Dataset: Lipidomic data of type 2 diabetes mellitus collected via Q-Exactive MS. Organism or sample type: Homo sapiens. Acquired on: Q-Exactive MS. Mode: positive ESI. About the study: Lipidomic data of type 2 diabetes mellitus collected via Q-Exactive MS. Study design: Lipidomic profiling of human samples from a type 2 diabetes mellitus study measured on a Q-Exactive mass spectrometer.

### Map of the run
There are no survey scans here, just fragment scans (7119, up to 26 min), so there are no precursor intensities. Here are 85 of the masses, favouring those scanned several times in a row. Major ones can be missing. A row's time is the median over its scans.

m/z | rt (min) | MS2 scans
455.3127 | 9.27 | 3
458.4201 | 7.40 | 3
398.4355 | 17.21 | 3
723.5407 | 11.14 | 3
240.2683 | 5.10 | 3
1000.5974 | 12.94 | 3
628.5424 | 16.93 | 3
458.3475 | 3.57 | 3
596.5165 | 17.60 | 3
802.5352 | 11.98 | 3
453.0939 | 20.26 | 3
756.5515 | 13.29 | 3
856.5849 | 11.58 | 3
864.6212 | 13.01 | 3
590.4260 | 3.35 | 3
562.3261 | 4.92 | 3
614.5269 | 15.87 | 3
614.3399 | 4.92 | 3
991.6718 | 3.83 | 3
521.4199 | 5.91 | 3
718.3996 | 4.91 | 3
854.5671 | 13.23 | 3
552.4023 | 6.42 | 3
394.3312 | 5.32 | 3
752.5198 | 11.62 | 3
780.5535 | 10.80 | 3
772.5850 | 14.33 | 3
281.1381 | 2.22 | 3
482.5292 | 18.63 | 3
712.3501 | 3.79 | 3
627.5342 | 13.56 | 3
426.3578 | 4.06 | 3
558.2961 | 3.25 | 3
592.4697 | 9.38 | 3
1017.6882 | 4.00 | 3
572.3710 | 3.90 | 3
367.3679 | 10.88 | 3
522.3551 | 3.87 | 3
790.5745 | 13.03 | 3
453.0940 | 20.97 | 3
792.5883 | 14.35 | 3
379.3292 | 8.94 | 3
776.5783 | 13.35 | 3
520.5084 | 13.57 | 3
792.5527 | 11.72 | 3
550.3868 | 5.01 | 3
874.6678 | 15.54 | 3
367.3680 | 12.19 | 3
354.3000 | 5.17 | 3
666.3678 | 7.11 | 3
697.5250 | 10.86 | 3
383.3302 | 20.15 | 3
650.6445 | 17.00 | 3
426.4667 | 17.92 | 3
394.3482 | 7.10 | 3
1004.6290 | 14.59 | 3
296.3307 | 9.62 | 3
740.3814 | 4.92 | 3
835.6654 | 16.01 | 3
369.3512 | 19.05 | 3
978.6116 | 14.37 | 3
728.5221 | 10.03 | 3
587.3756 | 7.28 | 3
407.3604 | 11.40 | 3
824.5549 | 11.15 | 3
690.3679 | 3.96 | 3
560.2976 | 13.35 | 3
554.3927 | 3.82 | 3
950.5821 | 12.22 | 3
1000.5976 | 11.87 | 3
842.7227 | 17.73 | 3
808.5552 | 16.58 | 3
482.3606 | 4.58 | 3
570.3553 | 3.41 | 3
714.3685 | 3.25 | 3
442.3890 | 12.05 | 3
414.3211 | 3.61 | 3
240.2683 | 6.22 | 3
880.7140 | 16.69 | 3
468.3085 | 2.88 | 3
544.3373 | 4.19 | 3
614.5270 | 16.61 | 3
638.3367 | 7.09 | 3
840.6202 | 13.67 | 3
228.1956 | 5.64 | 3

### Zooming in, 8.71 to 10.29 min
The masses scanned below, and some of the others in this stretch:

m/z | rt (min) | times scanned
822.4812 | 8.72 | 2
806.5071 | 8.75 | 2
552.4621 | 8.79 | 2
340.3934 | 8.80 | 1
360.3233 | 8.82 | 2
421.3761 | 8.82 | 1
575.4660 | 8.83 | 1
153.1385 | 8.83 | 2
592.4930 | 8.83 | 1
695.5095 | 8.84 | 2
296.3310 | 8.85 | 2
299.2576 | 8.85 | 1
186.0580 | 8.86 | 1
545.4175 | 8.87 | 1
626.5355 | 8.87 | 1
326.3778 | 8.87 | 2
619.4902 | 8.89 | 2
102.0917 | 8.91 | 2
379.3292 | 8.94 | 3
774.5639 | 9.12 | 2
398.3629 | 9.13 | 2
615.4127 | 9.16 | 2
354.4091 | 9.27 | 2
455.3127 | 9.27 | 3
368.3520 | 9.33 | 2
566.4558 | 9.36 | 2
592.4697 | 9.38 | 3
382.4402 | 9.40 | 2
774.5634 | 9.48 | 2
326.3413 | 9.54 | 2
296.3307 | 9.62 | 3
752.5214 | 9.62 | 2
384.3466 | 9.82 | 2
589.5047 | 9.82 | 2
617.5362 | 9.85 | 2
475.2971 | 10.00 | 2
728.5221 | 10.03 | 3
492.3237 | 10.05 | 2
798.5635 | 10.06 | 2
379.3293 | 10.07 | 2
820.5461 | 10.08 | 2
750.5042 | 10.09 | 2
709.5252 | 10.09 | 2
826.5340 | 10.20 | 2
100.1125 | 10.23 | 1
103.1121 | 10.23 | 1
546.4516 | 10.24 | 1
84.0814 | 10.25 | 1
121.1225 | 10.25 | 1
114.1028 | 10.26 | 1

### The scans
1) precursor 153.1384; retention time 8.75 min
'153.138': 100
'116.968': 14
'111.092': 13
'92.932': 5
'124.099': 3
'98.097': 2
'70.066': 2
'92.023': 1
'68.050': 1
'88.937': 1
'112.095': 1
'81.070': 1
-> The ion is C9H17N2+.

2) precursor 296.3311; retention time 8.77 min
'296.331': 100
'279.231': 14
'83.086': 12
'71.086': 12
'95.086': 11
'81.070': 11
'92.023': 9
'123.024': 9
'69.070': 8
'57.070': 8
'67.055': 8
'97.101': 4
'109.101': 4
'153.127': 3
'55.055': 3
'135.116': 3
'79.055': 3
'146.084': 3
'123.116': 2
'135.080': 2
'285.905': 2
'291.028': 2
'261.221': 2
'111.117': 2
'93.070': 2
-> The ion is C20H42N+. (p = 1.00).
Fragment ions: m/z 55.055 C4H7+; m/z 57.070 C4H9+; m/z 67.055 C5H7+; m/z 69.070 C5H9+; m/z 71.086 C5H11+; m/z 81.070 C6H9+; m/z 83.086 C6H11+; m/z 95.086 C7H11+; m/z 97.101 C7H13+ (loss of C13H29N); m/z 109.101 C8H13+; m/z 111.117 C8H15+ (loss of C12H27N); m/z 123.116 C9H15+; m/z 296.331 precursor

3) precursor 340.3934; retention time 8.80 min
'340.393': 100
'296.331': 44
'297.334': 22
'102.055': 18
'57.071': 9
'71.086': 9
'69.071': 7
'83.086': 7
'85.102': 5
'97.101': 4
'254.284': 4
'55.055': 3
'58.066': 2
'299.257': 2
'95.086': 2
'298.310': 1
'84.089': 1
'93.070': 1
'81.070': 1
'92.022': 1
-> Best ion formula, uncertain: C23H50N+.

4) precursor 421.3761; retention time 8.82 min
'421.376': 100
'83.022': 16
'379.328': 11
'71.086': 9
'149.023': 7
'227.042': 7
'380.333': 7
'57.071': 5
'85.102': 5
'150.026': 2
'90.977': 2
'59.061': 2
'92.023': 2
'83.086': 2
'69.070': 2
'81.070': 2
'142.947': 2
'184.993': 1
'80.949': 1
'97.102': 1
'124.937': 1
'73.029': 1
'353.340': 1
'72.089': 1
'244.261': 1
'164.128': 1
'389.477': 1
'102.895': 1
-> Low-mass fragments fit 164.128 C7H18NO3+, 97.102 C7H13+, 85.102 C6H13+, 83.086 C6H11+, 81.070 C6H9+, 73.029 C3H5O2+, 71.086 C5H11+, 69.070 C5H9+, 57.071 C4H9+.

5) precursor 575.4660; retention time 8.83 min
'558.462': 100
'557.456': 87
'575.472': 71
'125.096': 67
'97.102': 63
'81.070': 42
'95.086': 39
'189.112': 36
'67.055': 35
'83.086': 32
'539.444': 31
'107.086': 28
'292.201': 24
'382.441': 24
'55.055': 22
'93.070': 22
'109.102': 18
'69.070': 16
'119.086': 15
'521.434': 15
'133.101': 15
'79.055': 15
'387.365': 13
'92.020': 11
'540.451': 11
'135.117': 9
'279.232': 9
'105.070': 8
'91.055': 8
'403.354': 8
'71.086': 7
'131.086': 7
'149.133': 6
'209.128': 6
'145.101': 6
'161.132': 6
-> C36H63O5+; most likely C36H62O5 as [M+H]+. No structure assigned. (p = 0.85).
Fragment ions: m/z 55.055 C4H7+; m/z 67.055 C5H7+; m/z 69.070 C5H9+; m/z 71.086 C5H11+; m/z 79.055 C6H7+; m/z 81.070 C6H9+; m/z 83.086 C6H11+; m/z 91.055 C7H7+; m/z 93.070 C7H9+; m/z 95.086 C7H11+; m/z 97.102 C7H13+; m/z 105.070 C8H9+; m/z 107.086 C8H11+; m/z 109.102 C8H13+; m/z 119.086 C9H11+; m/z 125.096 C8H13O+; m/z 131.086 C10H11+; m/z 133.101 C10H13+; m/z 135.117 C10H15+; m/z 145.101 C11H13+; m/z 149.133 C11H17+; m/z 161.132 C12H17+; m/z 189.112 C9H17O4+; m/z 557.456 C36H61O4+ (loss of H2O); m/z 575.472 precursor

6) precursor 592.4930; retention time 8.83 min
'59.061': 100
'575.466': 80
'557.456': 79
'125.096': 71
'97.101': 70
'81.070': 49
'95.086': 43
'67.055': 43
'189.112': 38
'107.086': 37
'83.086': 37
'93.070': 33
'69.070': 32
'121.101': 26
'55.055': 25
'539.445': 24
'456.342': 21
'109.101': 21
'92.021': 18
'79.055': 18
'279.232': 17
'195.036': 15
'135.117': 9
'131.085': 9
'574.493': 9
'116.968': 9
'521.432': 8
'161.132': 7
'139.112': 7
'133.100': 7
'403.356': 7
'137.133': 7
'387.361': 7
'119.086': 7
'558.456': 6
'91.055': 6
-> Elutes with scan 5, and the two masses fit one molecule, C36H62O5, as [M+H]+ there and [M+NH4]+ here. So this ion is probably C36H66NO5+.
Fragment ions: m/z 55.055 C4H7+; m/z 67.055 C5H7+; m/z 69.070 C5H9+; m/z 79.055 C6H7+; m/z 81.070 C6H9+; m/z 83.086 C6H11+; m/z 91.055 C7H7+; m/z 93.070 C7H9+; m/z 95.086 C7H11+; m/z 97.101 C7H13+; m/z 107.086 C8H11+; m/z 109.101 C8H13+; m/z 119.086 C9H11+; m/z 121.101 C9H13+; m/z 125.096 C8H13O+; m/z 131.085 C10H11+; m/z 135.117 C10H15+; m/z 137.133 C10H17+; m/z 139.112 C9H15O+; m/z 189.112 C9H17O4+; m/z 557.456 C36H61O4+ (loss of H2O + NH3)

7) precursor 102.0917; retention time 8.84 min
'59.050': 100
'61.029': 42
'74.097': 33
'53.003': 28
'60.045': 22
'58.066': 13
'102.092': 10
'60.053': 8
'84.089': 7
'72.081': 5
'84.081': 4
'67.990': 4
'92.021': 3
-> Best ion formula, uncertain: C5H12NO+. (p = 0.90).
Fragment ions: m/z 58.066 C3H8N+ (loss of C2H4O); m/z 59.050 C3H7O+ (loss of C2H5N); m/z 60.045 C2H6NO+ (loss of C3H6); m/z 72.081 C4H10N+ (loss of CH2O); m/z 74.097 C4H12N+ (loss of CO); m/z 84.081 C5H10N+ (loss of H2O); m/z 102.092 precursor

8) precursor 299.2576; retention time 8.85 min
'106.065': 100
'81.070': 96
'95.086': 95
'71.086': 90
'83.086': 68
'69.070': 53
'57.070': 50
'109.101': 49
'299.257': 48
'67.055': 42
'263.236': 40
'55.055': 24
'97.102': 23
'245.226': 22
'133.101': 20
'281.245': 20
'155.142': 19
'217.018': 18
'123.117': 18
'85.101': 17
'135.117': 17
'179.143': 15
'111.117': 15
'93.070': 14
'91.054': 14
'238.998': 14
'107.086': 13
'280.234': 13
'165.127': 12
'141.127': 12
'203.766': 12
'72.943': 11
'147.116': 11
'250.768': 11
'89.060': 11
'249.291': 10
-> The ion is C18H35O3+. (p = 1.00).
Fragment ions: m/z 55.055 C4H7+; m/z 57.070 C4H9+; m/z 67.055 C5H7+; m/z 69.070 C5H9+; m/z 71.086 C5H11+; m/z 81.070 C6H9+; m/z 83.086 C6H11+; m/z 85.101 C6H13+; m/z 91.054 C7H7+; m/z 93.070 C7H9+; m/z 95.086 C7H11+; m/z 97.102 C7H13+; m/z 107.086 C8H11+; m/z 109.101 C8H13+ (loss of C10H22O3); m/z 111.117 C8H15+ (loss of C10H20O3); m/z 123.117 C9H15+ (loss of C9H20O3); m/z 133.101 C10H13+; m/z 135.117 C10H15+; m/z 141.127 C9H17O+ (loss of C9H18O2); m/z 299.257 precursor
Structure candidates, most likely first: FA 18:1+1O, CCCCCCCCC1OC1CCCCCCCC(=O)O as [M+H]+, p=0.25; 9,10-Dihydroxystearic acid, CCCCCCCCC(O)C(O)CCCCCCCC(=O)O as [M+H-H2O]+, p=0.05; other, p=0.70

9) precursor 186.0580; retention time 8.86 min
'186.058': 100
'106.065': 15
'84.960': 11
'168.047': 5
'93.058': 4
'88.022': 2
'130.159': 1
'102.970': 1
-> Best ion formula, uncertain: C8H12NO2S+. The call may need more than this one scan. (p = 0.84).
Fragment ions: m/z 88.022 C3H6NS+ (loss of C5H6O2); m/z 93.058 C6H7N+•; m/z 106.065 C7H8N+ (loss of CH4O2S); m/z 168.047 C8H10NOS+ (loss of H2O); m/z 186.058 precursor

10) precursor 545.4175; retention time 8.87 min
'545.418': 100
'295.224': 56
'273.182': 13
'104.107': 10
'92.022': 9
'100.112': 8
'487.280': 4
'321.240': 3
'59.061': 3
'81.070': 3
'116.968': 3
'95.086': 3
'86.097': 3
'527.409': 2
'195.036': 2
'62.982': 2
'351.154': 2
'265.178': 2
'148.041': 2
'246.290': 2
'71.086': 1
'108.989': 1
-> Tentative formulas, best first: C29H57N2O7+ 0.30. Low-mass fragments fit 104.107 C5H14NO+, 100.112 C6H14N+.

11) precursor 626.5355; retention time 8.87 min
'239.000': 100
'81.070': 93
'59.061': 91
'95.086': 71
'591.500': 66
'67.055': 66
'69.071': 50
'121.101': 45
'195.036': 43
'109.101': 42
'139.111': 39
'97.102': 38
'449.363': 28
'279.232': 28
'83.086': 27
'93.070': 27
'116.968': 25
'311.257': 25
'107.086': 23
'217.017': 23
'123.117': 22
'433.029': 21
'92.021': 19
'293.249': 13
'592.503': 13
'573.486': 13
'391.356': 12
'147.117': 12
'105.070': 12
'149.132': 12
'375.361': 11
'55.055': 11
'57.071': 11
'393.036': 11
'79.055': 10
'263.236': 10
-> C37H72NO6+; most likely C37H68O6 as [M+NH4]+. No structure assigned. (p = 0.75).
Fragment ions: m/z 55.055 C4H7+; m/z 57.071 C4H9+; m/z 67.055 C5H7+; m/z 69.071 C5H9+; m/z 79.055 C6H7+; m/z 81.070 C6H9+; m/z 83.086 C6H11+; m/z 93.070 C7H9+; m/z 95.086 C7H11+; m/z 97.102 C7H13+; m/z 105.070 C8H9+; m/z 107.086 C8H11+; m/z 109.101 C8H13+; m/z 121.101 C9H13+; m/z 123.117 C9H15+; m/z 139.111 C9H15O+; m/z 147.117 C11H15+; m/z 149.132 C11H17+; m/z 279.232 C18H31O2+; m/z 293.249 C19H33O2+; m/z 591.500 C37H67O5+ (loss of H2O + NH3)

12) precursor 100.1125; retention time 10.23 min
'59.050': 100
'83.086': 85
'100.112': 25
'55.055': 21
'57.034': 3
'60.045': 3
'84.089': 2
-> The ion is C6H14N+. (p = 0.97).
Fragment ions: m/z 55.055 C4H7+ (loss of C2H7N); m/z 83.086 C6H11+ (loss of NH3); m/z 100.112 precursor

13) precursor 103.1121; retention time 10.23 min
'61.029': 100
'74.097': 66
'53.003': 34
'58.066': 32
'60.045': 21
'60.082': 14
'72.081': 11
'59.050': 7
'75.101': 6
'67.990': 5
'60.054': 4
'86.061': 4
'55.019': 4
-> Low-mass fragments fit 74.097 C4H12N+, 72.081 C4H10N+.

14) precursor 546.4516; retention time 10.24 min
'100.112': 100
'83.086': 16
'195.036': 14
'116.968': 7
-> Tentative formulas, best first: C34H60NO4+ 0.83. Under C34H60NO4+: peaks explained: 100.112 C6H14N+, 83.086 C6H11+.

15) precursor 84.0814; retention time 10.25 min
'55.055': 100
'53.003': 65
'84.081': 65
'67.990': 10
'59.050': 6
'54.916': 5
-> Best ion formula, uncertain: C5H10N+. (p = 0.85).
Fragment ions: m/z 55.055 C4H7+ (loss of CH3N); m/z 84.081 precursor

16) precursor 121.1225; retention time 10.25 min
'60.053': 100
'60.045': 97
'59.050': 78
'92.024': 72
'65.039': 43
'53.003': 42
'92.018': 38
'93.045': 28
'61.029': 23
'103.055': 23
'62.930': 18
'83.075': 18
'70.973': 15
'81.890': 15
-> No annotation.

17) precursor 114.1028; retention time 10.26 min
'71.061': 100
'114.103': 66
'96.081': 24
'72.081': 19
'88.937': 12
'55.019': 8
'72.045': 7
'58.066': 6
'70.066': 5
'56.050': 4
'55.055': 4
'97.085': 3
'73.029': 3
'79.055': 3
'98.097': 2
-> C5H12N3+; most likely C5H11N3 as [M+H]+. No structure assigned. (p = 0.73).
Fragment ions: m/z 56.050 C3H6N+ (loss of C2H6N2); m/z 58.066 C3H8N+ (loss of C2H4N2); m/z 70.066 C4H8N+ (loss of CH4N2); m/z 71.061 C3H7N2+ (loss of C2H5N); m/z 72.081 C4H10N+ (loss of CH2N2); m/z 114.103 precursor

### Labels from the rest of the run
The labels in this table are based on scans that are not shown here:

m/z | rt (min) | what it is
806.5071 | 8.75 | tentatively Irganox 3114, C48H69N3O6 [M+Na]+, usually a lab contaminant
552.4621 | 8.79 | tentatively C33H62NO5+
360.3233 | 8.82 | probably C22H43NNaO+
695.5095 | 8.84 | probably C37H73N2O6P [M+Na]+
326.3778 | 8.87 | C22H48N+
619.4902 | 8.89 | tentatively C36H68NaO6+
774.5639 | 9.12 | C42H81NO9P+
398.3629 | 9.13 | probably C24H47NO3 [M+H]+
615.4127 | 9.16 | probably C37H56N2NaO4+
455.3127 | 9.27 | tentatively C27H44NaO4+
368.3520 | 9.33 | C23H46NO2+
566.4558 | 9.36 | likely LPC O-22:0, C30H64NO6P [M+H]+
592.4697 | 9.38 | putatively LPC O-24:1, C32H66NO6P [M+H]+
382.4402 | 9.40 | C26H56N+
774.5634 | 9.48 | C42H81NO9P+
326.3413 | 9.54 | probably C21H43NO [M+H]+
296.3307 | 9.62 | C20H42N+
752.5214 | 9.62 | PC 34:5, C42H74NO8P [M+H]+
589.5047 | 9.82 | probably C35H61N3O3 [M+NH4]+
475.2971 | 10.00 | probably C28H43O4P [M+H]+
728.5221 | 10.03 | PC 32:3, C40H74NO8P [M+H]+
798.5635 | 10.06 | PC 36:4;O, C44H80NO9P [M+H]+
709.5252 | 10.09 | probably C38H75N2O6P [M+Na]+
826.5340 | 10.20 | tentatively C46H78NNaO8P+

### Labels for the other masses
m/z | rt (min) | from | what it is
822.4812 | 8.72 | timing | probably [M+K]+ of the molecule that gives 806.5071 (tentatively Irganox 3114), usually a lab contaminant
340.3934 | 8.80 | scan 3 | tentatively C23H50N+
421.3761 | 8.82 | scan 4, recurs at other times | no label (perhaps background, or a peak's tail)
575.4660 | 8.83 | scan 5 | probably C36H62O5 [M+H]+
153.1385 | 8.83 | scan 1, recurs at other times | probably C9H17N2+ (perhaps background, or a peak's tail)
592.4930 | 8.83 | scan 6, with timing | probably [M+NH4]+ of the molecule that gives 575.4660 (C36H62O5)
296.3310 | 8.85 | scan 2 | C20H42N+
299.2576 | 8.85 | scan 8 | C18H35O3+
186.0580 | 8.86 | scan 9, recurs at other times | tentatively C8H12NO2S+ (perhaps background, or a peak's tail)
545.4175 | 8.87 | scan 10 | no label
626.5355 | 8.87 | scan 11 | probably C37H68O6 [M+NH4]+
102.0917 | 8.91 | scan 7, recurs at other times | tentatively C5H12NO+ (perhaps background, or a peak's tail)
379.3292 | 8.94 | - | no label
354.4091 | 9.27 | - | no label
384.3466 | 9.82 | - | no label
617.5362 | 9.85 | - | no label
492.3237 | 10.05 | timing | probably [M+NH4]+ of the molecule that gives 475.2971 (C28H43O4P)
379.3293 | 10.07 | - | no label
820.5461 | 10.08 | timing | probably [M+Na]+ of the molecule that gives 798.5635 (PC 36:4;O)
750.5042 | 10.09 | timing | probably [M+Na]+ of the molecule that gives 728.5221 (PC 32:3)
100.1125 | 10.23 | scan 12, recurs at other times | C6H14N+ (perhaps background, or a peak's tail)
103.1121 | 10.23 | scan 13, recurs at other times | no label (perhaps background, or a peak's tail)
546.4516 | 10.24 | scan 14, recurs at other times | no label (perhaps background, or a peak's tail)
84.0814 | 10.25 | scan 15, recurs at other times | tentatively C5H10N+ (perhaps background, or a peak's tail)
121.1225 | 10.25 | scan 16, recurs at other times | no label (perhaps background, or a peak's tail)
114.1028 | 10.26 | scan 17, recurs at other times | probably C5H11N3 [M+H]+ (perhaps background, or a peak's tail)

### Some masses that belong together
- At 8.75 min, 2 masses probably come from one molecule, tentatively Irganox 3114 (C48H69N3O6), usually a lab contaminant: 806.5071 [M+Na]+ and 822.4812 [M+K]+.
- At 8.83 min, 2 masses probably come from one molecule, C36H62O5: 575.4660 [M+H]+ and 592.4930 [M+NH4]+.
- At 10.00 min, 2 masses probably come from one molecule, C28H43O4P: 475.2971 [M+H]+ and 492.3237 [M+NH4]+.
- At 10.03 min, 2 masses probably come from one molecule, PC 32:3 (C40H74NO8P): 728.5221 [M+H]+ and 750.5042 [M+Na]+.
- At 10.06 min, 2 masses probably come from one molecule, PC 36:4;O (C44H80NO9P): 798.5635 [M+H]+ and 820.5461 [M+Na]+.